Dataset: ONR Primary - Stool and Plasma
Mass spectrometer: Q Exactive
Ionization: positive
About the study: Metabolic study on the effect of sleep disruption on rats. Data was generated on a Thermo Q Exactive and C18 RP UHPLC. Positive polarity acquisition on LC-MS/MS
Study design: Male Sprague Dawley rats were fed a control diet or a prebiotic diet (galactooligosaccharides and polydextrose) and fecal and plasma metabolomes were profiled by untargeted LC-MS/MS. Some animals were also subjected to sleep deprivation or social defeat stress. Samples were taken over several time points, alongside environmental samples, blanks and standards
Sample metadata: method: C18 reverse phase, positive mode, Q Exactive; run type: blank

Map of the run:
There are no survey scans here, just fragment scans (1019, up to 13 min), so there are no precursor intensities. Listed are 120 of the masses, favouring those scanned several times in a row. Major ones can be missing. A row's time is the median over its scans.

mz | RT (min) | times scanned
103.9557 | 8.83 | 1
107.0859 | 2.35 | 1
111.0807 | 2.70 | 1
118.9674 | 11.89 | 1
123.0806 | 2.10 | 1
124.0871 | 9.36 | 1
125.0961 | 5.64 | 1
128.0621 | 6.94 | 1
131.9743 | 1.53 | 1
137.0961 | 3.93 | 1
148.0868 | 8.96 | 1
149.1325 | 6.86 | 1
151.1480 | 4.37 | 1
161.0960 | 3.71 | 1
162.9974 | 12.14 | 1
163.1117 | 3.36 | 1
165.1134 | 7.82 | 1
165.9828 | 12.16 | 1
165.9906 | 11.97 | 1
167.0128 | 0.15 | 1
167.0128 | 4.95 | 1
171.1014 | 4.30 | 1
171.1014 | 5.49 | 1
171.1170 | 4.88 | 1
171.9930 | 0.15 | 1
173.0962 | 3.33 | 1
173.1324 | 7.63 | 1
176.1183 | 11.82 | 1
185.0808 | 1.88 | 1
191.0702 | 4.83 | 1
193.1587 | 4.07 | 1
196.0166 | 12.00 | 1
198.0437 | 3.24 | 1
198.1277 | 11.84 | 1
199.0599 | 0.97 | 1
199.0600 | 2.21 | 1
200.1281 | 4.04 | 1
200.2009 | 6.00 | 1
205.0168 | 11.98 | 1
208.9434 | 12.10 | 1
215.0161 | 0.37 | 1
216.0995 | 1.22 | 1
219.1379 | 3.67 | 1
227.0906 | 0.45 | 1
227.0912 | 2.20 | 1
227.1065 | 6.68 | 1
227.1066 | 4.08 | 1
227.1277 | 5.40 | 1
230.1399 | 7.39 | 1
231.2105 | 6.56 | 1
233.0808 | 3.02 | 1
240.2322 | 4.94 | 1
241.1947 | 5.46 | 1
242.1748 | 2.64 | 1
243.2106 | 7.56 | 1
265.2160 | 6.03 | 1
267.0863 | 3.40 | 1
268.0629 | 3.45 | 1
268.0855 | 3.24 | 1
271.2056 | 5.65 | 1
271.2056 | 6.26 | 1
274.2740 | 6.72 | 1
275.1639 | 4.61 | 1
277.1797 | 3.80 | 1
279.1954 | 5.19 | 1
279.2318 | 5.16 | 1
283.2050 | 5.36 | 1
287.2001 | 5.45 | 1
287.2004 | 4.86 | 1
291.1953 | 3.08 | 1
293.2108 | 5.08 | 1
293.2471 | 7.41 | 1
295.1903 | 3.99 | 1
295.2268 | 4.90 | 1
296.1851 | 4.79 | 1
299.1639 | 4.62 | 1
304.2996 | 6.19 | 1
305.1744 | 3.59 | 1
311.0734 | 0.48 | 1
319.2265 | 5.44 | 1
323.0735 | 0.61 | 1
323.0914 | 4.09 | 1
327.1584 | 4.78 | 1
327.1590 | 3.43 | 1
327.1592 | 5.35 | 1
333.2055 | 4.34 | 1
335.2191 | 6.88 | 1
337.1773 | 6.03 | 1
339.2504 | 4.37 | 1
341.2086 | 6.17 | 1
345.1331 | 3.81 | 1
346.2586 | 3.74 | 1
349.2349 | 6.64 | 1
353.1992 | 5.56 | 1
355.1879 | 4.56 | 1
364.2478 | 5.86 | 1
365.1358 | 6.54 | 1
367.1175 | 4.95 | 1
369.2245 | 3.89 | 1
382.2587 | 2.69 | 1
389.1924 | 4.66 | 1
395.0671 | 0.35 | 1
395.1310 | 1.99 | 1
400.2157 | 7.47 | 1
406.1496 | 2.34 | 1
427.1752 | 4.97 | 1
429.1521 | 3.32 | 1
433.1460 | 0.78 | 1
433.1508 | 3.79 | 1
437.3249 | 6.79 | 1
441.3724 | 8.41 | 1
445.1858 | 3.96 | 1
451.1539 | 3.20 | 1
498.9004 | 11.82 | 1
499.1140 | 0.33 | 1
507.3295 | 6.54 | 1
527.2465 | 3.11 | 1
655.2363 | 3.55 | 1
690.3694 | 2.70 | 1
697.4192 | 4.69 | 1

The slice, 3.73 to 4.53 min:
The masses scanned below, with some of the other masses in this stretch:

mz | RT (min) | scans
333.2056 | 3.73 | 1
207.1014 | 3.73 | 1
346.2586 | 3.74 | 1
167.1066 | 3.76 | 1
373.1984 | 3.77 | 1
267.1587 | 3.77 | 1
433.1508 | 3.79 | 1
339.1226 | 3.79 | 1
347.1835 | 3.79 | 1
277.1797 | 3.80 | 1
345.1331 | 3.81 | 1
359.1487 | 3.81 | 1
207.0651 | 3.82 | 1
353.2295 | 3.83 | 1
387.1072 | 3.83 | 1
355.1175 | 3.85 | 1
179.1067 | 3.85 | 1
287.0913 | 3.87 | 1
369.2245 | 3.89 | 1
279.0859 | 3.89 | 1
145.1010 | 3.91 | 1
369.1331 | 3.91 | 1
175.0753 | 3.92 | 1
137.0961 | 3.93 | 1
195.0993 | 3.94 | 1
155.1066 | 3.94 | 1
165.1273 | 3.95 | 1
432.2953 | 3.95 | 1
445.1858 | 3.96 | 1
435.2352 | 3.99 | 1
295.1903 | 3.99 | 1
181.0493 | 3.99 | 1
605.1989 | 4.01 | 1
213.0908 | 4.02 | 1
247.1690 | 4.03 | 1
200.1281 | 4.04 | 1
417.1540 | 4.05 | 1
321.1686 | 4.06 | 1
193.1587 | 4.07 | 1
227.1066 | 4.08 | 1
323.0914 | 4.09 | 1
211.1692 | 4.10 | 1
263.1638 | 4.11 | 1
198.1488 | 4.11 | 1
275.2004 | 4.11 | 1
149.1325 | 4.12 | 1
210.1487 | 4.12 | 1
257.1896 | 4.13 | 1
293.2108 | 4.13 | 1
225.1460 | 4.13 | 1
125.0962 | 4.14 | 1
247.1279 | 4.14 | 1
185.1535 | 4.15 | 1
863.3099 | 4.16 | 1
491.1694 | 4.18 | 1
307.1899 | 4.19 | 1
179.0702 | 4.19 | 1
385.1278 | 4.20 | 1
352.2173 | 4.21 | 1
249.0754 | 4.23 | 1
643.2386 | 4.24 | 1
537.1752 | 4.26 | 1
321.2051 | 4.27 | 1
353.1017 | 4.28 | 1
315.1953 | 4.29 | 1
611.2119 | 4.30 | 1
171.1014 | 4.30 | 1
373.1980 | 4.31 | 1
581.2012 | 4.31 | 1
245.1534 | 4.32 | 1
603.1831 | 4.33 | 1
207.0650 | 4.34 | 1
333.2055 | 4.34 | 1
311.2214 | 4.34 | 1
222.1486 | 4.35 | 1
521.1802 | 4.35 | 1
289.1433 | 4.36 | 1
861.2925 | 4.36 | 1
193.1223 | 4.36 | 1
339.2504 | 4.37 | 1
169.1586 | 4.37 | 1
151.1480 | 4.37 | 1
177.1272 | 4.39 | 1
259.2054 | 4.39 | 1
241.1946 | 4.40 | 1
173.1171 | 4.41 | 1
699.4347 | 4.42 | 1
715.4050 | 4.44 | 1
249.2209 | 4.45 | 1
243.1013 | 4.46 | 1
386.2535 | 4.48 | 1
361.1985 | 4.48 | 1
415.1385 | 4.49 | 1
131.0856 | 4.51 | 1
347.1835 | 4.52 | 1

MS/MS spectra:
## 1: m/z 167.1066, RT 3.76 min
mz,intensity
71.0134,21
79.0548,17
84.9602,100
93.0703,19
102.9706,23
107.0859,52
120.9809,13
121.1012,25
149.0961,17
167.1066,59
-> Ion formula C10H15O2+; adduct and structure open. Confidence 1.00.
Fragment ions:
  71.0134 = C3H3O2+ loss of C7H12
  79.0548 = C6H7+ loss of C4H8O2
  93.0703 = C7H9+ loss of C3H6O2
  107.0859 = C8H11+ loss of C2H4O2
  121.1012 = C9H13+ loss of CH2O2
  149.0961 = C10H13O+ loss of H2O
  167.1066 = precursor

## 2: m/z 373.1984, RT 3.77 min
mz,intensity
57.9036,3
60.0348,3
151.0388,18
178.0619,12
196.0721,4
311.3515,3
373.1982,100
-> Ion formula probably C20H30NaO5+. A better scan would help confirm this. Confidence 0.74.
Fragment ions:
  151.0388 = C8H7O3+
  178.0619 = C10H10O3+•
  373.1982 = precursor

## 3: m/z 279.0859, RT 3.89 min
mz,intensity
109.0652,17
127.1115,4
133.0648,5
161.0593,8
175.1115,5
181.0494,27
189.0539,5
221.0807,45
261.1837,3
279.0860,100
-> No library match. Ranked ion formulas (unconfirmed): C14H15O6+ 0.78. Top candidate: [M+H]+ of C14H14O6. Under C14H15O6+: fragment formulas: 221.0807 C12H13O4+, 181.0494 C9H9O4+, 161.0593 C10H9O2+, 133.0648 C9H9O+, 109.0652 C7H9O+.

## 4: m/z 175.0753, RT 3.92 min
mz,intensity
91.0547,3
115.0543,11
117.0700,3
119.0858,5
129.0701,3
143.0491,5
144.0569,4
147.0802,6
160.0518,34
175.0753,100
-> Ion formula C11H11O2+; adduct and structure open. Confidence 1.00.
Candidates, with the chance of each:
  0.27 Dehydrozingerone, COc1cc(C=CC(C)=O)ccc1O as [M+H-H2O]+
  0.06 8-Methoxynaphthalene-1-ol, COc1cccc2cccc(O)c12 as [M+H]+
  0.67 something else
Fragment ions:
  91.0547 = C7H7+ loss of C4H4O2
  115.0543 = C9H7+ loss of C2H4O2
  117.0700 = C9H9+ loss of C2H2O2
  119.0858 = C9H11+ loss of C2O2
  129.0701 = C10H9+ loss of CH2O2
  143.0491 = C10H7O+ loss of CH4O
  144.0569 = C10H8O+•
  147.0802 = C10H11O+ loss of CO
  160.0518 = C10H8O2+•
  175.0753 = precursor

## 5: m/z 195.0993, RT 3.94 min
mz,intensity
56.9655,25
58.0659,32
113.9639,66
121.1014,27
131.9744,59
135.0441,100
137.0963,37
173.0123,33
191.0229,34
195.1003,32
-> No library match. Formula: undetermined.

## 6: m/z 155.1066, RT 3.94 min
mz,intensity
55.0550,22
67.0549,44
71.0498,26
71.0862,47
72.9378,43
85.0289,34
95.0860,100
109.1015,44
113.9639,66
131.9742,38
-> Ion formula C9H15O2+; adduct and structure open. Confidence 1.00.
Candidates, with the chance of each:
  0.10 5-pentyl-3H-furan-2-one, CCCCCC1=CCC(=O)O1 as [M+H]+
  0.06 4-oxononanoic acid, CCCCCC(=O)CCC(=O)O as [M+H-H2O]+
  0.84 something else
Fragment ions:
  55.0550 = C4H7+ loss of C5H8O2
  67.0549 = C5H7+ loss of C4H8O2
  71.0498 = C4H7O+ loss of C5H8O
  71.0862 = C5H11+ loss of C4H4O2
  85.0289 = C4H5O2+ loss of C5H10
  95.0860 = C7H11+ loss of C2H4O2
  109.1015 = C8H13+ loss of CH2O2

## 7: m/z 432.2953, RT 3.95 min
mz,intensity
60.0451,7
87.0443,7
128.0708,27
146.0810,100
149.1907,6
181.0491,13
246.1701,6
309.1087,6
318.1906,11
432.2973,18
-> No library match. Ranked ion formulas (unconfirmed): C22H42NO7+ 0.62. Under C22H42NO7+: peaks explained: 246.1701 C12H24NO4+, 181.0491 C9H9O4+, 146.0810 C6H12NO3+, 128.0708 C6H10NO2+, 87.0443 C4H7O2+, 60.0451 C2H6NO+.

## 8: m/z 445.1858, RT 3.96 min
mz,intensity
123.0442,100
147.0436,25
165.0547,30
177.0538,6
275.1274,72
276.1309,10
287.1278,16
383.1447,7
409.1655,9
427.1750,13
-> C24H29O8+; most likely C24H28O8 as [M+H]+. No structure assigned. Confidence 0.85.
Fragment ions:
  123.0442 = C7H7O2+
  147.0436 = C9H7O2+
  165.0547 = C9H9O3+
  275.1274 = C16H19O4+ loss of C8H10O4
  287.1278 = C17H19O4+ loss of C7H10O4
  409.1655 = C24H25O6+ loss of 2 H2O
  427.1750 = C24H27O7+ loss of H2O

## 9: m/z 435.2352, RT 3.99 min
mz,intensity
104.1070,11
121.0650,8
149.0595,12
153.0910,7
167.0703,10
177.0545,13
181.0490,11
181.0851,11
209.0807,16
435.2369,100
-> Ion formula probably C22H36NaO7+. Another ion of the same compound would help confirm this. Confidence 0.69.
Fragment ions:
  121.0650 = C8H9O+
  149.0595 = C9H9O2+
  153.0910 = C9H13O2+
  167.0703 = C9H11O3+
  177.0545 = C10H9O3+
  181.0490 = C9H9O4+
  209.0807 = C11H13O4+
  435.2369 = precursor

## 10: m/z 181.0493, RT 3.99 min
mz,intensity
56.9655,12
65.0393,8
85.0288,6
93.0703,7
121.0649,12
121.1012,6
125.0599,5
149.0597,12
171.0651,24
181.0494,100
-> Ion formula C9H9O4+; adduct and structure open. Confidence 0.99.
Fragment ions:
  65.0393 = C5H5+ loss of C4H4O4
  85.0288 = C4H5O2+ loss of C5H4O2
  93.0703 = C7H9+ loss of C2O4
  125.0599 = C7H9O2+ loss of C2O2
  181.0494 = precursor

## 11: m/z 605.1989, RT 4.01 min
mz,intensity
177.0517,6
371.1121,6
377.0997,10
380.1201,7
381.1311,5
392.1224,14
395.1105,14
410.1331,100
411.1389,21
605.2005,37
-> C31H34NaO11+; most likely C31H34O11 as [M+Na]+. No structure assigned. Confidence 0.98. Likely class: 2-arylbenzofuran flavonoids.
Candidates for C31H34O11 [M+Na]+, with the chance of each:
  0.18 COc1cc(C(=O)C(CO)Oc2c(OC)cc(C3Oc4c(OC)cc(C=CCO)cc4C3CO)cc2OC)ccc1O (in silico)
  0.82 something else
Fragment ions:
  177.0517 = C8H10NaO3+
  377.0997 = C20H18NaO6+
  381.1311 = C20H22NaO6+
  395.1105 = C20H20NaO7+
  410.1331 = C21H23NaO7+•
  605.2005 = precursor

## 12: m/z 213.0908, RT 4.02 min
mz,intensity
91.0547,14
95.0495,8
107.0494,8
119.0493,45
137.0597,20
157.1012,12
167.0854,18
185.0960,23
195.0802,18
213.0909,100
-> Ion formula C14H13O2+; adduct and structure open. Confidence 1.00.
Fragment ions:
  91.0547 = C7H7+ loss of C7H6O2
  95.0495 = C6H7O+ loss of C8H6O
  107.0494 = C7H7O+ loss of C7H6O
  119.0493 = C8H7O+ loss of C6H6O
  137.0597 = C8H9O2+ loss of C6H4
  157.1012 = C12H13+ loss of C2O2
  167.0854 = C13H11+ loss of CH2O2
  185.0960 = C13H13O+ loss of CO
  195.0802 = C14H11O+ loss of H2O
  213.0909 = precursor

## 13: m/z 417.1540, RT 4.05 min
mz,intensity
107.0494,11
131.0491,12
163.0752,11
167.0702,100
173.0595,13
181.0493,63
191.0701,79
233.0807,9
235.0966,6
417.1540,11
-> Ion formula C22H25O8+; adduct and structure open. Confidence 1.00.
Fragment ions:
  107.0494 = C7H7O+
  131.0491 = C9H7O+
  163.0752 = C10H11O2+
  167.0702 = C9H11O3+
  173.0595 = C11H9O2+
  181.0493 = C9H9O4+
  191.0701 = C11H11O3+
  233.0807 = C13H13O4+ loss of C9H12O4
  235.0966 = C13H15O4+ loss of C9H10O4
  417.1540 = precursor

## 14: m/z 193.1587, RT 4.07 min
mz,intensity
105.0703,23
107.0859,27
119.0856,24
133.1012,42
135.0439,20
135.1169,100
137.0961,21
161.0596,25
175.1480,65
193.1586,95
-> C13H21O+; most likely C13H20O as [M+H]+. No structure assigned. Confidence 0.79.
Candidates for C13H20O [M+H]+, with the chance of each:
  0.10 Ionone, CC(=O)C=CC1C(C)=CCCC1(C)C
  0.05 1-(3-methyl-6-prop-1-en-2-ylcyclohex-2-en-1-yl)propan-2-one, C=C(C)C1CCC(C)=CC1CC(C)=O
  0.04 pseudoionone, CC(=O)C=CC=C(C)CCC=C(C)C
  0.81 something else
Fragment ions:
  105.0703 = C8H9+ loss of C5H12O
  107.0859 = C8H11+ loss of C5H10O
  119.0856 = C9H11+ loss of C4H10O
  133.1012 = C10H13+ loss of C3H8O
  135.1169 = C10H15+ loss of C3H6O
  137.0961 = C9H13O+ loss of C4H8
  175.1480 = C13H19+ loss of H2O
  193.1586 = precursor

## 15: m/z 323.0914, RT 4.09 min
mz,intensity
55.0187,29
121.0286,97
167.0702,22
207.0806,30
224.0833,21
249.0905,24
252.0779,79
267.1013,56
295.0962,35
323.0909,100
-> Ion formula C19H15O5+; adduct and structure open. Confidence 0.99.
Fragment ions:
  55.0187 = C3H3O+
  121.0286 = C7H5O2+
  207.0806 = C15H11O+ loss of C4H4O4
  224.0833 = C15H12O2+•
  252.0779 = C16H12O3+•
  267.1013 = C17H15O3+ loss of C2O2
  295.0962 = C18H15O4+ loss of CO
  323.0909 = precursor

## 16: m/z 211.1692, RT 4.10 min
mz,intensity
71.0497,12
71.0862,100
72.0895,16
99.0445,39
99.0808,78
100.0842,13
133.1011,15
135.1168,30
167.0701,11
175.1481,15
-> Ion formula C13H23O2+; adduct and structure open. Confidence 1.00.
Fragment ions:
  71.0497 = C4H7O+ loss of C9H16O
  71.0862 = C5H11+ loss of C8H12O2
  99.0445 = C5H7O2+ loss of C8H16
  99.0808 = C6H11O+ loss of C7H12O
  133.1011 = C10H13+
  135.1168 = C10H15+ loss of C3H8O2
  175.1481 = C13H19+ loss of 2 H2O

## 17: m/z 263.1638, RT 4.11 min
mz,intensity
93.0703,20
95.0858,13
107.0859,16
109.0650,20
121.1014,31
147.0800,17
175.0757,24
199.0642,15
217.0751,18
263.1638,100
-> C16H23O3+; most likely C16H22O3 as [M+H]+. No structure assigned. Confidence 0.89.
Fragment ions:
  93.0703 = C7H9+ loss of C9H14O3
  95.0858 = C7H11+ loss of C9H12O3
  107.0859 = C8H11+ loss of C8H12O3
  109.0650 = C7H9O+ loss of C9H14O2
  121.1014 = C9H13+ loss of C7H10O3
  147.0800 = C10H11O+ loss of C6H12O2
  175.0757 = C11H11O2+ loss of C5H12O
  263.1638 = precursor

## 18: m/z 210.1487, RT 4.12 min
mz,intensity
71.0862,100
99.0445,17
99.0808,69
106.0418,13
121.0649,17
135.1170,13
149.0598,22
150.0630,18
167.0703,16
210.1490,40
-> Ion formula C12H20NO2+; adduct and structure open. Confidence 0.94.
Fragment ions:
  71.0862 = C5H11+ loss of C7H9NO2
  99.0445 = C5H7O2+ loss of C7H13N
  99.0808 = C6H11O+ loss of C6H9NO
  106.0418 = C7H6O+•
  121.0649 = C8H9O+ loss of C4H11NO
  135.1170 = C10H15+ loss of C2H5NO2
  210.1490 = precursor

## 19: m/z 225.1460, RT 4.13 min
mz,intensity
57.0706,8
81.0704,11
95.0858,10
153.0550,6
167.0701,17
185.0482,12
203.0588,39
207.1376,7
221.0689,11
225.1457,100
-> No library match. Formula: undetermined.

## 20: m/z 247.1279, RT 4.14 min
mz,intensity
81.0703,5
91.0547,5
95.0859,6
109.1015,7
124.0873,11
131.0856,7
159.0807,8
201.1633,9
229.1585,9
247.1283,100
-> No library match. Formula: undetermined. By mass alone: 131.0856 C10H11+, 124.0873 C6H10N3+, 109.1015 C8H13+, 95.0859 C7H11+, 91.0547 C7H7+, 81.0703 C6H9+. Commonly read as 91.0547 (benzyl or tropylium), though other structures fit.

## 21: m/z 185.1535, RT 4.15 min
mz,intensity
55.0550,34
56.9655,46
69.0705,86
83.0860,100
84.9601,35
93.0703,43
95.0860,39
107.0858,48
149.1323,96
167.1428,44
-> Likely delta-Undecalactone, CCCCCCC1CCCC(=O)O1 or a close isomer (C11H20O2, [M+H]+). Confidence 0.78.
Candidates, with the chance of each:
  0.31 delta-Undecalactone, CCCCCCC1CCCC(=O)O1 as [M+H]+
  0.06 11-hydroxyundecanoic acid, O=C(O)CCCCCCCCCCO as [M+H-H2O]+
  0.04 CCCCCCC1(C)CCC(=O)O1 as [M+H]+
  0.59 something else
Fragment ions:
  55.0550 = C4H7+ loss of C7H14O2
  69.0705 = C5H9+ loss of C6H12O2
  83.0860 = C6H11+ loss of C5H10O2
  93.0703 = C7H9+
  95.0860 = C7H11+ loss of C4H10O2
  107.0858 = C8H11+
  149.1323 = C11H17+ loss of 2 H2O
  167.1428 = C11H19O+ loss of H2O

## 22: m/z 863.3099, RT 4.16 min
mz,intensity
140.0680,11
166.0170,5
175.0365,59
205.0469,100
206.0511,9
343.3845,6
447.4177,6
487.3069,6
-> Ion formula probably C43H52NaO17+. Confidence 0.66.
Fragment ions:
  175.0365 = C8H8NaO3+
  205.0469 = C9H10NaO4+
  487.3069 = C29H43O6+

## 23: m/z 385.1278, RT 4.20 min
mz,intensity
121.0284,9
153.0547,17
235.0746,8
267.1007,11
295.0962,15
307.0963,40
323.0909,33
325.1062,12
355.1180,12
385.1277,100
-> Ion formula C21H21O7+; adduct and structure open. Confidence 1.00.
Fragment ions:
  121.0284 = C7H5O2+
  153.0547 = C8H9O3+
  295.0962 = C18H15O4+ loss of C3H6O3
  307.0963 = C19H15O4+ loss of C2H6O3
  355.1180 = C20H19O6+ loss of CH2O
  385.1277 = precursor

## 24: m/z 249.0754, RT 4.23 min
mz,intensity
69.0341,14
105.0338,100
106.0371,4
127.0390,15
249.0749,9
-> Ion formula C13H13O5+; adduct and structure open. Confidence 1.00.
Candidates, with the chance of each:
  0.12 O=C(OC1C2OCC(O2)C2OC21)c1ccccc1 as [M+H]+
  0.12 O=C(OC1COC2C(=O)COC12)c1ccccc1 as [M+H]+
  0.05 O=C(OC1C(O)C2COC(O2)C1O)c1ccccc1 as [M+H-H2O]+
  0.03 O=C(OC1C2COC(O2)C2OC12)c1ccccc1 as [M+H]+ (in silico)
  0.68 something else
Fragment ions:
  69.0341 = C4H5O+ loss of C9H8O4
  105.0338 = C7H5O+ loss of C6H8O4
  127.0390 = C6H7O3+ loss of C7H6O2
  249.0749 = precursor

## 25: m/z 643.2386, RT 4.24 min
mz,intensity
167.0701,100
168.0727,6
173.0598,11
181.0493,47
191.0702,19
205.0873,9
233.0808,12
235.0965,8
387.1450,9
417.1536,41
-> C33H39O13+; most likely C33H38O13 as [M+H]+. No structure assigned. Confidence 0.91.
Fragment ions:
  167.0701 = C9H11O3+
  173.0598 = C11H9O2+
  181.0493 = C9H9O4+
  191.0702 = C11H11O3+
  205.0873 = C12H13O3+
  233.0808 = C13H13O4+
  235.0965 = C13H15O4+
  387.1450 = C21H23O7+

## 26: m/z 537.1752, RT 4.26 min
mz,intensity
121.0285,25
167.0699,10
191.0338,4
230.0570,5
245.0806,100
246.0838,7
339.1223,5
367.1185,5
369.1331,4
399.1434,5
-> C29H29O10+; most likely C29H28O10 as [M+H]+. No structure assigned. Confidence 0.72.
Fragment ions:
  121.0285 = C7H5O2+
  167.0699 = C9H11O3+
  245.0806 = C14H13O4+
  339.1223 = C20H19O5+ loss of C9H10O5
  367.1185 = C21H19O6+ loss of C8H10O4
  369.1331 = C21H21O6+ loss of C8H8O4
  399.1434 = C22H23O7+ loss of C7H6O3

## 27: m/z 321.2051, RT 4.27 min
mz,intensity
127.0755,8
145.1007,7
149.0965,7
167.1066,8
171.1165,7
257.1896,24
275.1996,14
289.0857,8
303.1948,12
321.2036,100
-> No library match. Formula: undetermined. Precursor loses H2O to 303.1948, CH2O2 to 275.1996, CH2O2 + H2O to 257.1896. By mass alone: 149.0965 C10H13O+, 127.0755 C7H11O2+.

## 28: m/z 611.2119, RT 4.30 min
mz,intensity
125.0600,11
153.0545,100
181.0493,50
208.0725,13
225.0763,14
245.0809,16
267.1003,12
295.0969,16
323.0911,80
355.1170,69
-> C32H35O12+; most likely C32H34O12 as [M+H]+. No structure assigned. Confidence 0.83.
Candidates for C32H34O12 [M+H]+, with the chance of each:
  0.12 COc1cc(C(=O)C(CO)Oc2c(OC)cc(C3Oc4c(OC)cc(C=CC=O)cc4C3CO)cc2OC)cc(OC)c1O (in silico)
  0.88 something else
Fragment ions:
  125.0600 = C7H9O2+
  153.0545 = C8H9O3+
  181.0493 = C9H9O4+
  208.0725 = C11H12O4+•
  225.0763 = C11H13O5+
  245.0809 = C14H13O4+
  295.0969 = C18H15O4+
  323.0911 = C19H15O5+

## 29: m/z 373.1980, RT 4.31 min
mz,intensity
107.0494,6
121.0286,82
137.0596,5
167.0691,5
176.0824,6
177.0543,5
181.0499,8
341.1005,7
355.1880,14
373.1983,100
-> C20H30NaO5+; most likely C20H30O5 as [M+Na]+. No structure assigned. Confidence 0.92.
Fragment ions:
  107.0494 = C7H7O+
  121.0286 = C7H5O2+
  137.0596 = C8H9O2+
  167.0691 = C7H12NaO3+
  177.0543 = C10H9O3+ loss of C10H21NaO2
  181.0499 = C9H9O4+ loss of C11H21NaO
  355.1880 = C20H28NaO4+ loss of H2O
  373.1983 = precursor

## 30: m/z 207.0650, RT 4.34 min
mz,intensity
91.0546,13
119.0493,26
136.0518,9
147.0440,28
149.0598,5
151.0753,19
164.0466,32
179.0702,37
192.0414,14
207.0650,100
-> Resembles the [M+H-H2O]+ spectrum of 3,4-Dimethoxycinnamic acid (COc1ccc(C=CC(=O)O)cc1OC, m/z 191.0703); the precursor differs by +O. (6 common, 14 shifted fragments) Ion formula C11H11O4+. The formula is firmer than the structure.
Fragment ions:
  91.0546 = C7H7+ loss of C4H4O4
  119.0493 = C8H7O+ loss of C3H4O3
  136.0518 = C8H8O2+•
  147.0440 = C9H7O2+ loss of C2H4O2
  149.0598 = C9H9O2+ loss of C2H2O2
  151.0753 = C9H11O2+ loss of C2O2
  164.0466 = C9H8O3+•
  179.0702 = C10H11O3+ loss of CO
  192.0414 = C10H8O4+•
  207.0650 = precursor

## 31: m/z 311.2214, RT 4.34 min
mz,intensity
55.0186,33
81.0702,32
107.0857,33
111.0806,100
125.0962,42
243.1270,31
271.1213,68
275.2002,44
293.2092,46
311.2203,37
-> Ion formula C18H31O4+; adduct and structure open. Confidence 1.00. Likely class: Fatty Acyls.
Fragment ions:
  55.0186 = C3H3O+
  81.0702 = C6H9+
  107.0857 = C8H11+
  111.0806 = C7H11O+
  125.0962 = C8H13O+ loss of C10H18O3
  275.2002 = C18H27O2+ loss of 2 H2O
  311.2203 = precursor

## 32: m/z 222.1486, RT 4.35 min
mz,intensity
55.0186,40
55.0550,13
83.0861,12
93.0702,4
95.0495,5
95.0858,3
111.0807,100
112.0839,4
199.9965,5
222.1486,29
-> Ion formula C13H20NO2+; adduct and structure open. Confidence 0.99.
Fragment ions:
  55.0186 = C3H3O+ loss of C10H17NO
  55.0550 = C4H7+ loss of C9H13NO2
  83.0861 = C6H11+ loss of C7H9NO2
  93.0702 = C7H9+ loss of C6H11NO2
  95.0495 = C6H7O+ loss of C7H13NO
  111.0807 = C7H11O+ loss of C6H9NO
  222.1486 = precursor

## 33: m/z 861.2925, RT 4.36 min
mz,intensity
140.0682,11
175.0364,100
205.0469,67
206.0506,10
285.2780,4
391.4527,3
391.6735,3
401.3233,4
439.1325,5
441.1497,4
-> Ion formula probably C43H50NaO17+. Confidence 0.66.
Fragment ions:
  175.0364 = C8H8NaO3+
  205.0469 = C9H10NaO4+

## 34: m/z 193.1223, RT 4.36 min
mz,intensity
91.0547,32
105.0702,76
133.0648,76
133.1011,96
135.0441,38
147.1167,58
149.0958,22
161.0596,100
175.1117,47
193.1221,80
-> Ion formula C12H17O2+; adduct and structure open. Confidence 0.99.
Fragment ions:
  91.0547 = C7H7+ loss of C5H10O2
  105.0702 = C8H9+ loss of C4H8O2
  133.0648 = C9H9O+ loss of C3H8O
  133.1011 = C10H13+ loss of C2H4O2
  135.0441 = C8H7O2+ loss of C4H10
  147.1167 = C11H15+ loss of CH2O2
  149.0958 = C10H13O+ loss of C2H4O
  175.1117 = C12H15O+ loss of H2O
  193.1221 = precursor

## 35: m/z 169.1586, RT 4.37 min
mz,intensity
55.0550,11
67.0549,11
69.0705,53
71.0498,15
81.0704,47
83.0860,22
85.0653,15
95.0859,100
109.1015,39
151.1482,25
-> Ion formula C11H21O+; adduct and structure open. Confidence 1.00.
Fragment ions:
  55.0550 = C4H7+ loss of C7H14O
  67.0549 = C5H7+ loss of C6H14O
  69.0705 = C5H9+ loss of C6H12O
  71.0498 = C4H7O+ loss of C7H14
  81.0704 = C6H9+ loss of C5H12O
  83.0860 = C6H11+ loss of C5H10O
  85.0653 = C5H9O+ loss of C6H12
  95.0859 = C7H11+ loss of C4H10O
  109.1015 = C8H13+ loss of C3H8O
  151.1482 = C11H19+ loss of H2O

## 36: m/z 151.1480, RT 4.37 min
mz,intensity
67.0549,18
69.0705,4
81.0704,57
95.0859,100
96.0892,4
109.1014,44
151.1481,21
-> Ion formula C11H19+; adduct and structure open. Confidence 1.00.
Fragment ions:
  67.0549 = C5H7+ loss of C6H12
  69.0705 = C5H9+ loss of C6H10
  81.0704 = C6H9+ loss of C5H10
  95.0859 = C7H11+ loss of C4H8
  109.1014 = C8H13+ loss of C3H6
  151.1481 = precursor

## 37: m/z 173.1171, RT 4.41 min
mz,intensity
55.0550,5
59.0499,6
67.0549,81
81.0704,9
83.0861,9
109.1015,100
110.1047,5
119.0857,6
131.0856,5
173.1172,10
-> C9H17O3+; most likely C9H16O3 as [M+H]+. No structure assigned. Confidence 0.97.
Candidates for C9H16O3 [M+H]+, with the chance of each:
  0.10 FA 9:1+1O, O=CCCCCCCCC(=O)O
  0.90 something else
Fragment ions:
  55.0550 = C4H7+ loss of C5H10O3
  59.0499 = C3H7O+ loss of C6H10O2
  67.0549 = C5H7+ loss of C4H10O3
  81.0704 = C6H9+ loss of C3H8O3
  83.0861 = C6H11+ loss of C3H6O3
  109.1015 = C8H13+ loss of CH2O2 + H2O
  119.0857 = C9H11+ loss of 3 H2O
  173.1172 = precursor

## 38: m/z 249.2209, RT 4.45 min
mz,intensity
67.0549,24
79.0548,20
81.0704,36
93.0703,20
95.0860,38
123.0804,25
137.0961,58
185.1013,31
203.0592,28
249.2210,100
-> Ion formula C17H29O+; adduct and structure open. Another ion of the same compound would help confirm this. Confidence 0.98.
Fragment ions:
  67.0549 = C5H7+ loss of C12H22O
  79.0548 = C6H7+ loss of C11H22O
  81.0704 = C6H9+ loss of C11H20O
  93.0703 = C7H9+ loss of C10H20O
  95.0860 = C7H11+ loss of C10H18O
  123.0804 = C8H11O+ loss of C9H18
  137.0961 = C9H13O+ loss of C8H16
  249.2210 = precursor

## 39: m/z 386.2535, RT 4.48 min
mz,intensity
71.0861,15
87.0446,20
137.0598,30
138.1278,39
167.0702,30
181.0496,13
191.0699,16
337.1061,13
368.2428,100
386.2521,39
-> C20H36NO6+; most likely C20H35NO6 as [M+H]+. No structure assigned. A better scan would help confirm this. Confidence 0.87.
Fragment ions:
  71.0861 = C5H11+
  87.0446 = C4H7O2+
  137.0598 = C8H9O2+
  138.1278 = C9H16N+
  167.0702 = C9H11O3+
  181.0496 = C9H9O4+
  191.0699 = C11H11O3+
  368.2428 = C20H34NO5+ loss of H2O
  386.2521 = precursor

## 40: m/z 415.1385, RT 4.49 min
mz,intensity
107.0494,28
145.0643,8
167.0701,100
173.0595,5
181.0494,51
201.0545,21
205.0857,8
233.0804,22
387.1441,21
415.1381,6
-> Ion formula C22H23O8+; adduct and structure open. Confidence 0.99.
Candidates, with the chance of each:
  0.19 COc1cc(C=C(C=O)C(C=O)=Cc2cc(OC)c(O)c(OC)c2)cc(OC)c1O as [M+H]+
  0.07 C=C(C(=O)c1cc(OC)c(O)c(OC)c1)C(CO)C(=O)c1cc(OC)c(O)c(OC)c1 as [M+H-H2O]+
  0.04 COc1cc(C2OC(=O)C3C(c4cc(OC)c(O)c(OC)c4)OCC23)cc(OC)c1O as [M+H-H2O]+ (in silico)
  0.70 something else
Fragment ions:
  107.0494 = C7H7O+
  145.0643 = C10H9O+
  167.0701 = C9H11O3+
  173.0595 = C11H9O2+
  181.0494 = C9H9O4+
  201.0545 = C12H9O3+
  205.0857 = C12H13O3+
  233.0804 = C13H13O4+ loss of C9H10O4
  387.1441 = C21H23O7+ loss of CO
  415.1381 = precursor

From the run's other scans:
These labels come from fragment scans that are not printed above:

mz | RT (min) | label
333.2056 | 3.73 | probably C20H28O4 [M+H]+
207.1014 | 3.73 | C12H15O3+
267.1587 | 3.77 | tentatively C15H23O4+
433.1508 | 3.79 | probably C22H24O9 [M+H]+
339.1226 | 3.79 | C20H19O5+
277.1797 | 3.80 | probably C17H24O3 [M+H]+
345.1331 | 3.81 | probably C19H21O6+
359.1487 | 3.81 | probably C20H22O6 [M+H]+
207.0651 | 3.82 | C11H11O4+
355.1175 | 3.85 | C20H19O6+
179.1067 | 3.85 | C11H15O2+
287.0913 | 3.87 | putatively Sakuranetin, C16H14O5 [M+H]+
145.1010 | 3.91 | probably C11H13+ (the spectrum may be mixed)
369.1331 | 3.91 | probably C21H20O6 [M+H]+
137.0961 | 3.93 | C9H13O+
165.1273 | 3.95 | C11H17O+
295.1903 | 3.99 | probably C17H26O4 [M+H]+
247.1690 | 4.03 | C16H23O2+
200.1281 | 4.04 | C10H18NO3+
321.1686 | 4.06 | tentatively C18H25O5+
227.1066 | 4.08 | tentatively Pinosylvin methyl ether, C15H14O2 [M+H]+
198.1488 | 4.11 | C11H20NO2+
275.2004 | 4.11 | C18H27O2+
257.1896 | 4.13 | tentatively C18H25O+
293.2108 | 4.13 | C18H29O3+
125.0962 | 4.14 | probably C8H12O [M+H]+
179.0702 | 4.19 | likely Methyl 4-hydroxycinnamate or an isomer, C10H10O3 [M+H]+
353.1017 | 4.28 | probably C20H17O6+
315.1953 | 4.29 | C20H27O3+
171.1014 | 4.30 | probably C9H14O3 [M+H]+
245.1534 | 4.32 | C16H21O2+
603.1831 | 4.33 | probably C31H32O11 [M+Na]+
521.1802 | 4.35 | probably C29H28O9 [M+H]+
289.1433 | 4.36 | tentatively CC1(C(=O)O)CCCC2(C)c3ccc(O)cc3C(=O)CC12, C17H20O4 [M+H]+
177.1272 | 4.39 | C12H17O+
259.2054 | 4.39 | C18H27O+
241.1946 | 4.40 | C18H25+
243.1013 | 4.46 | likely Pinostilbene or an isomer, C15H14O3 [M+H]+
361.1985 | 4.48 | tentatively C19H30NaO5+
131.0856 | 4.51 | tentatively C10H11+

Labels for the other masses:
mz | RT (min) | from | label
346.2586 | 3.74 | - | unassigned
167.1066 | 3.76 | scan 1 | C10H15O2+
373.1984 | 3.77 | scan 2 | tentatively C20H30NaO5+
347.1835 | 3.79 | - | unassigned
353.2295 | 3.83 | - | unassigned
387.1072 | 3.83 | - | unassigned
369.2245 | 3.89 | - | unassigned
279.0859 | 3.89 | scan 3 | unassigned
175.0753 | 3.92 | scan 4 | C11H11O2+
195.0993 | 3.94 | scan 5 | unassigned
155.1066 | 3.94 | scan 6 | C9H15O2+
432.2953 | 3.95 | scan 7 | unassigned
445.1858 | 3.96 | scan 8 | probably C24H28O8 [M+H]+
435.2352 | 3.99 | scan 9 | tentatively C22H36NaO7+
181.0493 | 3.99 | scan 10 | C9H9O4+
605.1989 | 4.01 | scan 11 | probably C31H34O11 [M+Na]+
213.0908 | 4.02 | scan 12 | C14H13O2+
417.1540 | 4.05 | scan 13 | C22H25O8+
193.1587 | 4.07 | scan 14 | probably C13H20O [M+H]+
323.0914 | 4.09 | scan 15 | C19H15O5+
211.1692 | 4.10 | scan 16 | C13H23O2+
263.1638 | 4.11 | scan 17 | probably C16H22O3 [M+H]+
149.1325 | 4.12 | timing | probably [M+H-2H2O]+ of the molecule that gives 185.1535 (likely delta-Undecalactone or an isomer)
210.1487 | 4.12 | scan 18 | C12H20NO2+
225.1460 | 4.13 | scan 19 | unassigned
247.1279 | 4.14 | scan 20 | unassigned
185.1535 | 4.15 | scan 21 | likely delta-Undecalactone or an isomer, C11H20O2 [M+H]+
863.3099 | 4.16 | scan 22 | tentatively C43H52NaO17+
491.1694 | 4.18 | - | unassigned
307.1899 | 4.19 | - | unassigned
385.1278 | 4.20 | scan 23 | C21H21O7+
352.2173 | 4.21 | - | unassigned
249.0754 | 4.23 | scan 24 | C13H13O5+
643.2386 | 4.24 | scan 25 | probably C33H38O13 [M+H]+
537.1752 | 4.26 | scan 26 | probably C29H28O10 [M+H]+
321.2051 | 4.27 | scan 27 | unassigned
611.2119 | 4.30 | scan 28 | probably C32H34O12 [M+H]+
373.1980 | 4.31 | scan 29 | probably C20H30O5 [M+Na]+
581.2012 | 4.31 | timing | probably [M+H]+ of the molecule that gives 603.1831 (C31H32O11)
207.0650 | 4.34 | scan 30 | C11H11O4+
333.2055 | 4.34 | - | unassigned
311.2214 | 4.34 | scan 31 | C18H31O4+
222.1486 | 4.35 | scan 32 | C13H20NO2+
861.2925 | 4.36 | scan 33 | tentatively C43H50NaO17+
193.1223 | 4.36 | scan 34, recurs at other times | C12H17O2+ (perhaps background, or a peak's tail)
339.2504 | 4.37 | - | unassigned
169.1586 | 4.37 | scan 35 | C11H21O+
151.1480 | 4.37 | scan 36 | C11H19+
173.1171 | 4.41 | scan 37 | probably C9H16O3 [M+H]+
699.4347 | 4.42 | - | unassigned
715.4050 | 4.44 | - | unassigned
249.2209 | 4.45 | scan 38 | probably C17H29O+
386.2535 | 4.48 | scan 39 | probably C20H35NO6 [M+H]+
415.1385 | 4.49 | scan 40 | C22H23O8+
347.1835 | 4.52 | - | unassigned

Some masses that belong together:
- At 4.15 min, 2 masses probably come from one molecule, likely delta-Undecalactone or an isomer (C11H20O2): 185.1535 [M+H]+ and 149.1325 [M+H-2H2O]+.
- At 4.33 min, 2 masses probably come from one molecule, C31H32O11: 603.1831 [M+Na]+ and 581.2012 [M+H]+.